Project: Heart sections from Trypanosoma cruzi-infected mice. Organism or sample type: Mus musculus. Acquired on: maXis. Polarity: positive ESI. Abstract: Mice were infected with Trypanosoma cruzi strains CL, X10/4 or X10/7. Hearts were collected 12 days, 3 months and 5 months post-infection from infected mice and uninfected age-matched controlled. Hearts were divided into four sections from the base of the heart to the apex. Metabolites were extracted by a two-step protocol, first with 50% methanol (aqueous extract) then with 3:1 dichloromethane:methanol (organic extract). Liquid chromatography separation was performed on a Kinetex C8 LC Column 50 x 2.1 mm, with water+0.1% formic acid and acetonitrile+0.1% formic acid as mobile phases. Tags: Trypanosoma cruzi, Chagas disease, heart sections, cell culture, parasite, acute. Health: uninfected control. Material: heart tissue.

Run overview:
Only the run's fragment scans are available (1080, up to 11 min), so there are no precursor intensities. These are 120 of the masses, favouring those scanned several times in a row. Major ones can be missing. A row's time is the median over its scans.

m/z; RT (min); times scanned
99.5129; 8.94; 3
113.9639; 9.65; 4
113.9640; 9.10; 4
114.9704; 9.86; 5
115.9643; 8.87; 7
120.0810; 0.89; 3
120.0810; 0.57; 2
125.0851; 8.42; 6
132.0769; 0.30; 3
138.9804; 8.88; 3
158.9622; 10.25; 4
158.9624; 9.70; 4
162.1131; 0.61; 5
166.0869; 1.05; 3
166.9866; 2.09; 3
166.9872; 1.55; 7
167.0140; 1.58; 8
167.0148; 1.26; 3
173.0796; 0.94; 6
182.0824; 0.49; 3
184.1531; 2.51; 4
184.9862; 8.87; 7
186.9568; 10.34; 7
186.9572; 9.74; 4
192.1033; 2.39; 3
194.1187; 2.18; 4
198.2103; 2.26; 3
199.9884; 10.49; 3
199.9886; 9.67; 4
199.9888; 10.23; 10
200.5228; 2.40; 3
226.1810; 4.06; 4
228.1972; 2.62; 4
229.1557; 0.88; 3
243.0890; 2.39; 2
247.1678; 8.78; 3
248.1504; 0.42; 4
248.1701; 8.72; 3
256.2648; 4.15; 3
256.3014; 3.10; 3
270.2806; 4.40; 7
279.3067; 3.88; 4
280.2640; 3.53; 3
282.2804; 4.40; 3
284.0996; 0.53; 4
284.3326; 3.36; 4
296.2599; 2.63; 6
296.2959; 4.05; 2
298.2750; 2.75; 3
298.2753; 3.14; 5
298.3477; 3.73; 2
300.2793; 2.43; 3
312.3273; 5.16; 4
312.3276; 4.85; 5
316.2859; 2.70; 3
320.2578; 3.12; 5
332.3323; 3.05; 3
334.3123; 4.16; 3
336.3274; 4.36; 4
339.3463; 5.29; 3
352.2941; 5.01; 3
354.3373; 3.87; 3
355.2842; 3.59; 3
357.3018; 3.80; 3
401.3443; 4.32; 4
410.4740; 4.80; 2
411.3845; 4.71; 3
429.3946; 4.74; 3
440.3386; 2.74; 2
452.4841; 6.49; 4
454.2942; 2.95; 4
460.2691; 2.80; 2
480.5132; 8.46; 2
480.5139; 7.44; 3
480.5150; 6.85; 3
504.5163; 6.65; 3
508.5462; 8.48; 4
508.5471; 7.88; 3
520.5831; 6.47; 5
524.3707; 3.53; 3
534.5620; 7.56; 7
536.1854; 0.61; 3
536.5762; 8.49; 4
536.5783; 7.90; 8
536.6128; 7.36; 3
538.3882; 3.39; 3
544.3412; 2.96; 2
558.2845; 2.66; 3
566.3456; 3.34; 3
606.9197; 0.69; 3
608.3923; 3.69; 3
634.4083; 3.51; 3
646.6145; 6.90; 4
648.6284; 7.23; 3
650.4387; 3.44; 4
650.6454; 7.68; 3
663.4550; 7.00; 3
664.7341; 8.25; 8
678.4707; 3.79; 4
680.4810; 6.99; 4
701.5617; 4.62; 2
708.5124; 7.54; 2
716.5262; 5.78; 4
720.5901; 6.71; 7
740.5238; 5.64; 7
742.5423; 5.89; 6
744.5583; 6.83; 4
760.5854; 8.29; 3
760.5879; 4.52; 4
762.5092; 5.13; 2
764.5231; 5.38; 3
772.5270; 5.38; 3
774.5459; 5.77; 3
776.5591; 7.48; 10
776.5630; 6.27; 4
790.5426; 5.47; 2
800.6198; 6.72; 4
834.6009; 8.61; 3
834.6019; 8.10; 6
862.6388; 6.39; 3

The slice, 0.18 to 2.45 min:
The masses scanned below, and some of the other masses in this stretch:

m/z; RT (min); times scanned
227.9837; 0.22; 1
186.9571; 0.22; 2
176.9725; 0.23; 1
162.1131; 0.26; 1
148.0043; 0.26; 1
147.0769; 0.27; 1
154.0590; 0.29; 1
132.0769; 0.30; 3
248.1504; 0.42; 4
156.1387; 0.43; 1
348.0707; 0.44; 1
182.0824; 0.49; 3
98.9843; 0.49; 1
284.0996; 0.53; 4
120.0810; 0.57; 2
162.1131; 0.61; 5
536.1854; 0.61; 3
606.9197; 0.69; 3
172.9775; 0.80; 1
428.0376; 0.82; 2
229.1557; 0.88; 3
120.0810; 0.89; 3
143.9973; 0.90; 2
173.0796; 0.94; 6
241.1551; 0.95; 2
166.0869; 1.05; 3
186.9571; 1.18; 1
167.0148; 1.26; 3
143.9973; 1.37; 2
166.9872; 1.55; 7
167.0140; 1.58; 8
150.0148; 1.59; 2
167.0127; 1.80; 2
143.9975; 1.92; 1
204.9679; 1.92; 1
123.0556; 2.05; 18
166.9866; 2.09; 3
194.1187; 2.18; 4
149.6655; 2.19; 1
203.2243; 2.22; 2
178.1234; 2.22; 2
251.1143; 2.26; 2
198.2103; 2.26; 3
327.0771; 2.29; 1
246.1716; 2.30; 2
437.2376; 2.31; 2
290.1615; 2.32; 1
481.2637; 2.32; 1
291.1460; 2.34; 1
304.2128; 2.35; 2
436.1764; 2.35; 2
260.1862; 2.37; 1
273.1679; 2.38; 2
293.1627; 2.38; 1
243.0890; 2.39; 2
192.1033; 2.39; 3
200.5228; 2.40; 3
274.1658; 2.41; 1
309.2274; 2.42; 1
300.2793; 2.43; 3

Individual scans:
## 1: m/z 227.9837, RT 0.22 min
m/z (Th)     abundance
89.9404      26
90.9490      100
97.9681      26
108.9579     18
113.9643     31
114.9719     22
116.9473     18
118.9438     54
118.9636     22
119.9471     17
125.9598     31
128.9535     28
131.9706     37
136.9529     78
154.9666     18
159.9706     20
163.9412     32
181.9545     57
Likely inorganic or metal-containing ion. Confidence 0.80.

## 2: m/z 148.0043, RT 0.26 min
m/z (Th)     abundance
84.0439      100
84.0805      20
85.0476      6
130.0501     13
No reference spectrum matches. No formula scored well.

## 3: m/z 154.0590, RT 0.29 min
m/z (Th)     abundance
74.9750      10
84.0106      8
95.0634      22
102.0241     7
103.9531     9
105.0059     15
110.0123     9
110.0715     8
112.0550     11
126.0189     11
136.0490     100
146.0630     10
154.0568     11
Best ion formula, uncertain: C4H9N3NaO2+. This scan alone may not settle the call. Confidence 0.82.
Chance of each structure for C4H9N3O2 [M+Na]+:
  Creatine, CN(CC(=O)O)C(=N)N: 28%
  not listed: 72%

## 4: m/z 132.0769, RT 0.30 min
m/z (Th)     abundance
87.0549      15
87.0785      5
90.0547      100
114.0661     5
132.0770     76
Peaks explained: 90.0547 C3H8NO2+, 87.0549 C3H7N2O+. Likely Creatine, CN(CC(=O)O)C(=N)N (C4H9N3O2, [M+H]+). Confidence 0.86. Class: Carboxylic acids and derivatives.
Chance of each structure for C4H9N3O2 [M+H]+:
  Creatine, CN(CC(=O)O)C(=N)N: 86%
  not listed: 14%

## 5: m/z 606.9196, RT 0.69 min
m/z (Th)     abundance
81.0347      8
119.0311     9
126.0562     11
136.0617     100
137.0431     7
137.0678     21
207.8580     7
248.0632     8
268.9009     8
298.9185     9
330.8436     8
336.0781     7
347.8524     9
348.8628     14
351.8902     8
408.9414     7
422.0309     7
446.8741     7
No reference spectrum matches. No formula scored well. By mass alone: 126.0562 C6H8NO2+, 81.0347 C5H5O+.

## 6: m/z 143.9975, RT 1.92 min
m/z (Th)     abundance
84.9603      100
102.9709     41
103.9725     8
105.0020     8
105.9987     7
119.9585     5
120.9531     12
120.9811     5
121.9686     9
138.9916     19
Likely inorganic or metal-containing ion. Confidence 0.80.

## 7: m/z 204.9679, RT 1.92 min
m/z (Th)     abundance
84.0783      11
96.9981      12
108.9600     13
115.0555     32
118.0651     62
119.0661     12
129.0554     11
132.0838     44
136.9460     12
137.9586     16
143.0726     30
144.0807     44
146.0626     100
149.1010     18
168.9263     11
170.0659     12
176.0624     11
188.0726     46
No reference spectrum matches. No formula scored well.

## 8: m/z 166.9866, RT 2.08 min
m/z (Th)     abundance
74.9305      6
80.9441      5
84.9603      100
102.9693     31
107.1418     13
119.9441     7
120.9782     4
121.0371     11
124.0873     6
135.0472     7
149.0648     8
Likely inorganic or metal-containing ion. Confidence 0.80.

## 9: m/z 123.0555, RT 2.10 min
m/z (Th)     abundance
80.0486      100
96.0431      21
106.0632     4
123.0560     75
Assigned product ions: 96.0431 C5H6NO+, 80.0486 C5H6N+. Likely Nicotinamide, NC(=O)c1cccnc1 (C6H6N2O, [M+H]+). Confidence 0.88. Class: Pyridines and derivatives.
Chance of each structure for C6H6N2O [M+H]+:
  Nicotinamide, NC(=O)c1cccnc1: 88%
  not listed: 12%

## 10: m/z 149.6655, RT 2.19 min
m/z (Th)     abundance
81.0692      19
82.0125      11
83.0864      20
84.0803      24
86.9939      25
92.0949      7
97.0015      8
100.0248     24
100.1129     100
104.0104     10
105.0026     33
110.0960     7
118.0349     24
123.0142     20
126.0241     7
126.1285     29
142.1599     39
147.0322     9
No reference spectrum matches. No formula scored well.

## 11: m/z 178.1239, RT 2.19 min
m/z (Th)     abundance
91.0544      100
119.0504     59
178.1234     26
Ion formula C11H16NO+; adduct and structure open. This scan alone may not settle the call. Confidence 0.91.
Chance of each structure for C11H16NO [M]+:
  (2-formylphenyl)methyl-trimethylazanium, C[N+](C)(C)Cc1ccccc1C=O: 16%
  trimethyl(phenacyl)azanium, C[N+](C)(C)CC(=O)c1ccccc1: 14%
  trimethyl-(4-methylbenzoyl)azanium, Cc1ccc(C(=O)[N+](C)(C)C)cc1: 9%
  not listed: 61%

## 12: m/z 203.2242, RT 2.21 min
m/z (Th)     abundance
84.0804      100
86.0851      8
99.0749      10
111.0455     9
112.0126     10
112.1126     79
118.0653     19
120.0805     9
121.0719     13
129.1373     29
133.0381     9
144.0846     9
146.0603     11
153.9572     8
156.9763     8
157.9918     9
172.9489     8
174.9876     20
Ion formula C10H27N4+; adduct and structure open. This scan alone may not settle the call. Much of the strong signal is not assigned to this ion.

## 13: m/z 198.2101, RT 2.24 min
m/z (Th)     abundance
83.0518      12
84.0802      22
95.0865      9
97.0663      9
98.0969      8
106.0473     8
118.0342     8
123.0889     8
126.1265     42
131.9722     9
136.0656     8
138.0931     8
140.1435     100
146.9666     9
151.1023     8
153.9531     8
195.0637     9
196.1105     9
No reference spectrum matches. No formula scored well. By mass alone: 140.1435 C9H18N+.

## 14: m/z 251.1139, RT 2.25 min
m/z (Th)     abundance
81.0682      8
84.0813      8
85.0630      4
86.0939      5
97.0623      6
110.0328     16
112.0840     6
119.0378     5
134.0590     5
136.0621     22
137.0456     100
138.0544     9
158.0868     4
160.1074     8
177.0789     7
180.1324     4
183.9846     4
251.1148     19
Ion C11H15N4O3+, likely [M+H]+ of C11H14N4O3; structure open. Confidence 0.85.

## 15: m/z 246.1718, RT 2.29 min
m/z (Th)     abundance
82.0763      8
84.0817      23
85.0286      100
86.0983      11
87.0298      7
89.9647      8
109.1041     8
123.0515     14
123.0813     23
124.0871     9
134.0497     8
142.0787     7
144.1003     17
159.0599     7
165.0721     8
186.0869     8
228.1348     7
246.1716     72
Fragment formulas: 123.0813 C8H11O+, 85.0286 C4H5O2+. Best ion formula, uncertain: C12H24NO4+. Confidence 0.61.

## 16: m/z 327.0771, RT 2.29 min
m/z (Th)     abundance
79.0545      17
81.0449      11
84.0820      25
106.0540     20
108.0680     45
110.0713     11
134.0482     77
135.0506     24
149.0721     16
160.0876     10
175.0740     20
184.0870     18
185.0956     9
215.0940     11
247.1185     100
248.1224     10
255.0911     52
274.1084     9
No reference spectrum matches. Formula candidates: C12H15N4O5S+ 0.19. Mass differences fit SO3 to 247.1185. By mass alone: 84.0820 C5H10N+, 81.0449 C4H5N2+, 79.0545 C6H7+. Possible markers: 84.0820 (lysine or pipecolate immonium).

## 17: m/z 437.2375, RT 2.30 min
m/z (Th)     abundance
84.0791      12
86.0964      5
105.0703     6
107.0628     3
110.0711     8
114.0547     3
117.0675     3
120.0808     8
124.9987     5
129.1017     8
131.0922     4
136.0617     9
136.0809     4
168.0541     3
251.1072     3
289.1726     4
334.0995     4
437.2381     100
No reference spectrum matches. No formula scored well. By mass alone: 120.0808 C8H10N+, 105.0703 C8H9+, 86.0964 C5H12N+. Possible markers: 120.0808 (phenylalanine immonium), 86.0964 (leucine or isoleucine immonium).

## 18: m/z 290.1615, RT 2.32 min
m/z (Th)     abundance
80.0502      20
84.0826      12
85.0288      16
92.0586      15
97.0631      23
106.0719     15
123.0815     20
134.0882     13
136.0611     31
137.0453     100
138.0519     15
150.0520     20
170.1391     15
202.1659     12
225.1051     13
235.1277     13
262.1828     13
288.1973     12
Best ion formula, uncertain: C13H24NO6+. This scan alone may not settle the call. Confidence 0.79.

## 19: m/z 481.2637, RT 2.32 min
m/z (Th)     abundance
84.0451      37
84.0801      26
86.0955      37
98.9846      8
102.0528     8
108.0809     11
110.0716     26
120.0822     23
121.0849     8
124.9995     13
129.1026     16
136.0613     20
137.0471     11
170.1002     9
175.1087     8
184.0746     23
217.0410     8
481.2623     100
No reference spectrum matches. No formula scored well. By mass alone: 108.0809 C7H10N+, 86.0955 C5H12N+, 84.0801 C5H10N+, 84.0451 C4H6NO+. Possible markers: 84.0801 (lysine or pipecolate immonium), 84.0451 (glutamate or glutamine fragment).

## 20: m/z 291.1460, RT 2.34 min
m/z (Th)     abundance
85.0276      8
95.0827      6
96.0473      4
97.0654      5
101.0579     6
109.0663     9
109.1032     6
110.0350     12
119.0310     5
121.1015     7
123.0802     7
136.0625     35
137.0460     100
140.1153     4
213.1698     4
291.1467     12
Ion C14H19N4O3+, likely [M+H]+ of C14H18N4O3; structure open. Confidence 0.86.

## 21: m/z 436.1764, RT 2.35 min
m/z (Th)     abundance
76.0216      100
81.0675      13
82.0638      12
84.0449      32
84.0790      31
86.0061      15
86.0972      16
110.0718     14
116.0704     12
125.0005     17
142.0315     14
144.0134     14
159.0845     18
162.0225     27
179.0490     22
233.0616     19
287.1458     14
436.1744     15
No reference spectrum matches. No formula scored well. By mass alone: 116.0704 C5H10NO2+, 86.0972 C5H12N+, 84.0449 C4H6NO+. Possible markers: 86.0972 (leucine or isoleucine immonium), 84.0449 (glutamate or glutamine fragment).

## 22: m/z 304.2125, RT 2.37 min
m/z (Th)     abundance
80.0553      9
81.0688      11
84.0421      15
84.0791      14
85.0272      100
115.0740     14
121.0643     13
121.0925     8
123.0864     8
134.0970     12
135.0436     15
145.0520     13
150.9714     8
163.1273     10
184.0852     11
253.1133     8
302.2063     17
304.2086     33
Ion formula C15H30NO5+; adduct and structure open. Confidence 0.93. Class: Fatty Acyls. This scan alone may not settle the call.

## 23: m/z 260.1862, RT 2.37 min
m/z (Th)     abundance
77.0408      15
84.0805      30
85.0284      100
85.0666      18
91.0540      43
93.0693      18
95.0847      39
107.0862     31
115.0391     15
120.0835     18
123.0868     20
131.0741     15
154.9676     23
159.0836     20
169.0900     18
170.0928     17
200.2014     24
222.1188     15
Fragment formulas: 91.0540 C7H7+, 85.0284 C4H5O2+. Best ion formula, uncertain: C13H26NO4+. Confidence 0.59.

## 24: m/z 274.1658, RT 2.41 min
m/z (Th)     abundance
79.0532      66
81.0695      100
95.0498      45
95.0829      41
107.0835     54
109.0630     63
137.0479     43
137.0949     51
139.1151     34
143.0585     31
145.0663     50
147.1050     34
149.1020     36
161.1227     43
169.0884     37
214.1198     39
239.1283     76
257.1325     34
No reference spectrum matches. No formula scored well. Mass differences fit H2O + NH3 to 239.1283.

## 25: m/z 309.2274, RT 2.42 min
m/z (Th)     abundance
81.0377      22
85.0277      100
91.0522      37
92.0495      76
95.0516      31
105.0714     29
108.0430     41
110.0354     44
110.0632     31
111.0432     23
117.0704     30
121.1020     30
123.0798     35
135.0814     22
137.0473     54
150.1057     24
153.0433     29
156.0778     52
Best ion formula, uncertain: C15H33O6+. The call may need more than this one scan. Much of the strong signal is not assigned to this ion.

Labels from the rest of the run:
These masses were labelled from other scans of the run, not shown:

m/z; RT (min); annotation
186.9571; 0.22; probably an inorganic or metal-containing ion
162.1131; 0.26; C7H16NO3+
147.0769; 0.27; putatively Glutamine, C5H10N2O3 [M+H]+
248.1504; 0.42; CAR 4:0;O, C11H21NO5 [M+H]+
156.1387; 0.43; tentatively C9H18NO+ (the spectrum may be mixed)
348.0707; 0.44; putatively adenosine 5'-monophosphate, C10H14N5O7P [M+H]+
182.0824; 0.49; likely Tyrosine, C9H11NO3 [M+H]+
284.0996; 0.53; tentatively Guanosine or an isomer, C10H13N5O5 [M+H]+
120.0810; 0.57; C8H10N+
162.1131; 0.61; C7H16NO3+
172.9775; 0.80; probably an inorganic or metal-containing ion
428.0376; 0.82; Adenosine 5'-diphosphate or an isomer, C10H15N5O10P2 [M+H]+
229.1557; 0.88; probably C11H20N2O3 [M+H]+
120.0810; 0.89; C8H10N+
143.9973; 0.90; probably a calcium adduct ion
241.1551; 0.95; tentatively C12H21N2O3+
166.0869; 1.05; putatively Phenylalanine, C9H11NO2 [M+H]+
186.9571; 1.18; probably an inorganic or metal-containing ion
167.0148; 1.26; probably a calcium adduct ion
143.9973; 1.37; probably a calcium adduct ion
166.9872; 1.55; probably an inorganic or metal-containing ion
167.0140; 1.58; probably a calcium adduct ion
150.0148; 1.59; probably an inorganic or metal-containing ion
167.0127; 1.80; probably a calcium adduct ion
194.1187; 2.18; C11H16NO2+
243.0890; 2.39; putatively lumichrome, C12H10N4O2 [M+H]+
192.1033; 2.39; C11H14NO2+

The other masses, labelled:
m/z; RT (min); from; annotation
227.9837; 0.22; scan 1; probably an inorganic or metal-containing ion
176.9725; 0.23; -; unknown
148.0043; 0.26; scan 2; unknown
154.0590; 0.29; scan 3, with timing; probably [M+Na]+ of the molecule that gives 132.0769 (likely Creatine)
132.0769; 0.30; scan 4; likely Creatine, C4H9N3O2 [M+H]+
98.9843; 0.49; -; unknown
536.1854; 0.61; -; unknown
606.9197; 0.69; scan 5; unknown
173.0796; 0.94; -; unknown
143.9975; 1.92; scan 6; probably an inorganic or metal-containing ion
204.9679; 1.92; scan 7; unknown
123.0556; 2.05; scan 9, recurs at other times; likely Nicotinamide, C6H6N2O [M+H]+ (perhaps background, or a peak's tail)
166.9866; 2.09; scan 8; probably an inorganic or metal-containing ion
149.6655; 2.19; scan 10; unknown
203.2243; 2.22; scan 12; probably C10H27N4+ (the spectrum may be mixed)
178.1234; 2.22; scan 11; probably C11H16NO+
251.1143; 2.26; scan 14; probably C11H14N4O3 [M+H]+
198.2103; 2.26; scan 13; unknown
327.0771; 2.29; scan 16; unknown
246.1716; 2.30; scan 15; tentatively C12H24NO4+
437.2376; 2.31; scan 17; unknown
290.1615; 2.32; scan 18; tentatively C13H24NO6+
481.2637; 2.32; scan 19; unknown
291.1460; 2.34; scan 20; probably C14H18N4O3 [M+H]+
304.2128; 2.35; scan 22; probably C15H30NO5+
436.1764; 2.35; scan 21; unknown
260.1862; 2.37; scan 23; tentatively C13H26NO4+
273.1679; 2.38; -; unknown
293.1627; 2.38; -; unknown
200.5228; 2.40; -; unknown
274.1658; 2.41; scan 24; unknown
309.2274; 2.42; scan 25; tentatively C15H33O6+ (the spectrum may be mixed)
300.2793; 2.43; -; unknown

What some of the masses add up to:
- At 0.30 min, 2 masses probably come from one molecule, likely Creatine (C4H9N3O2): 132.0769 [M+H]+ and 154.0590 [M+Na]+.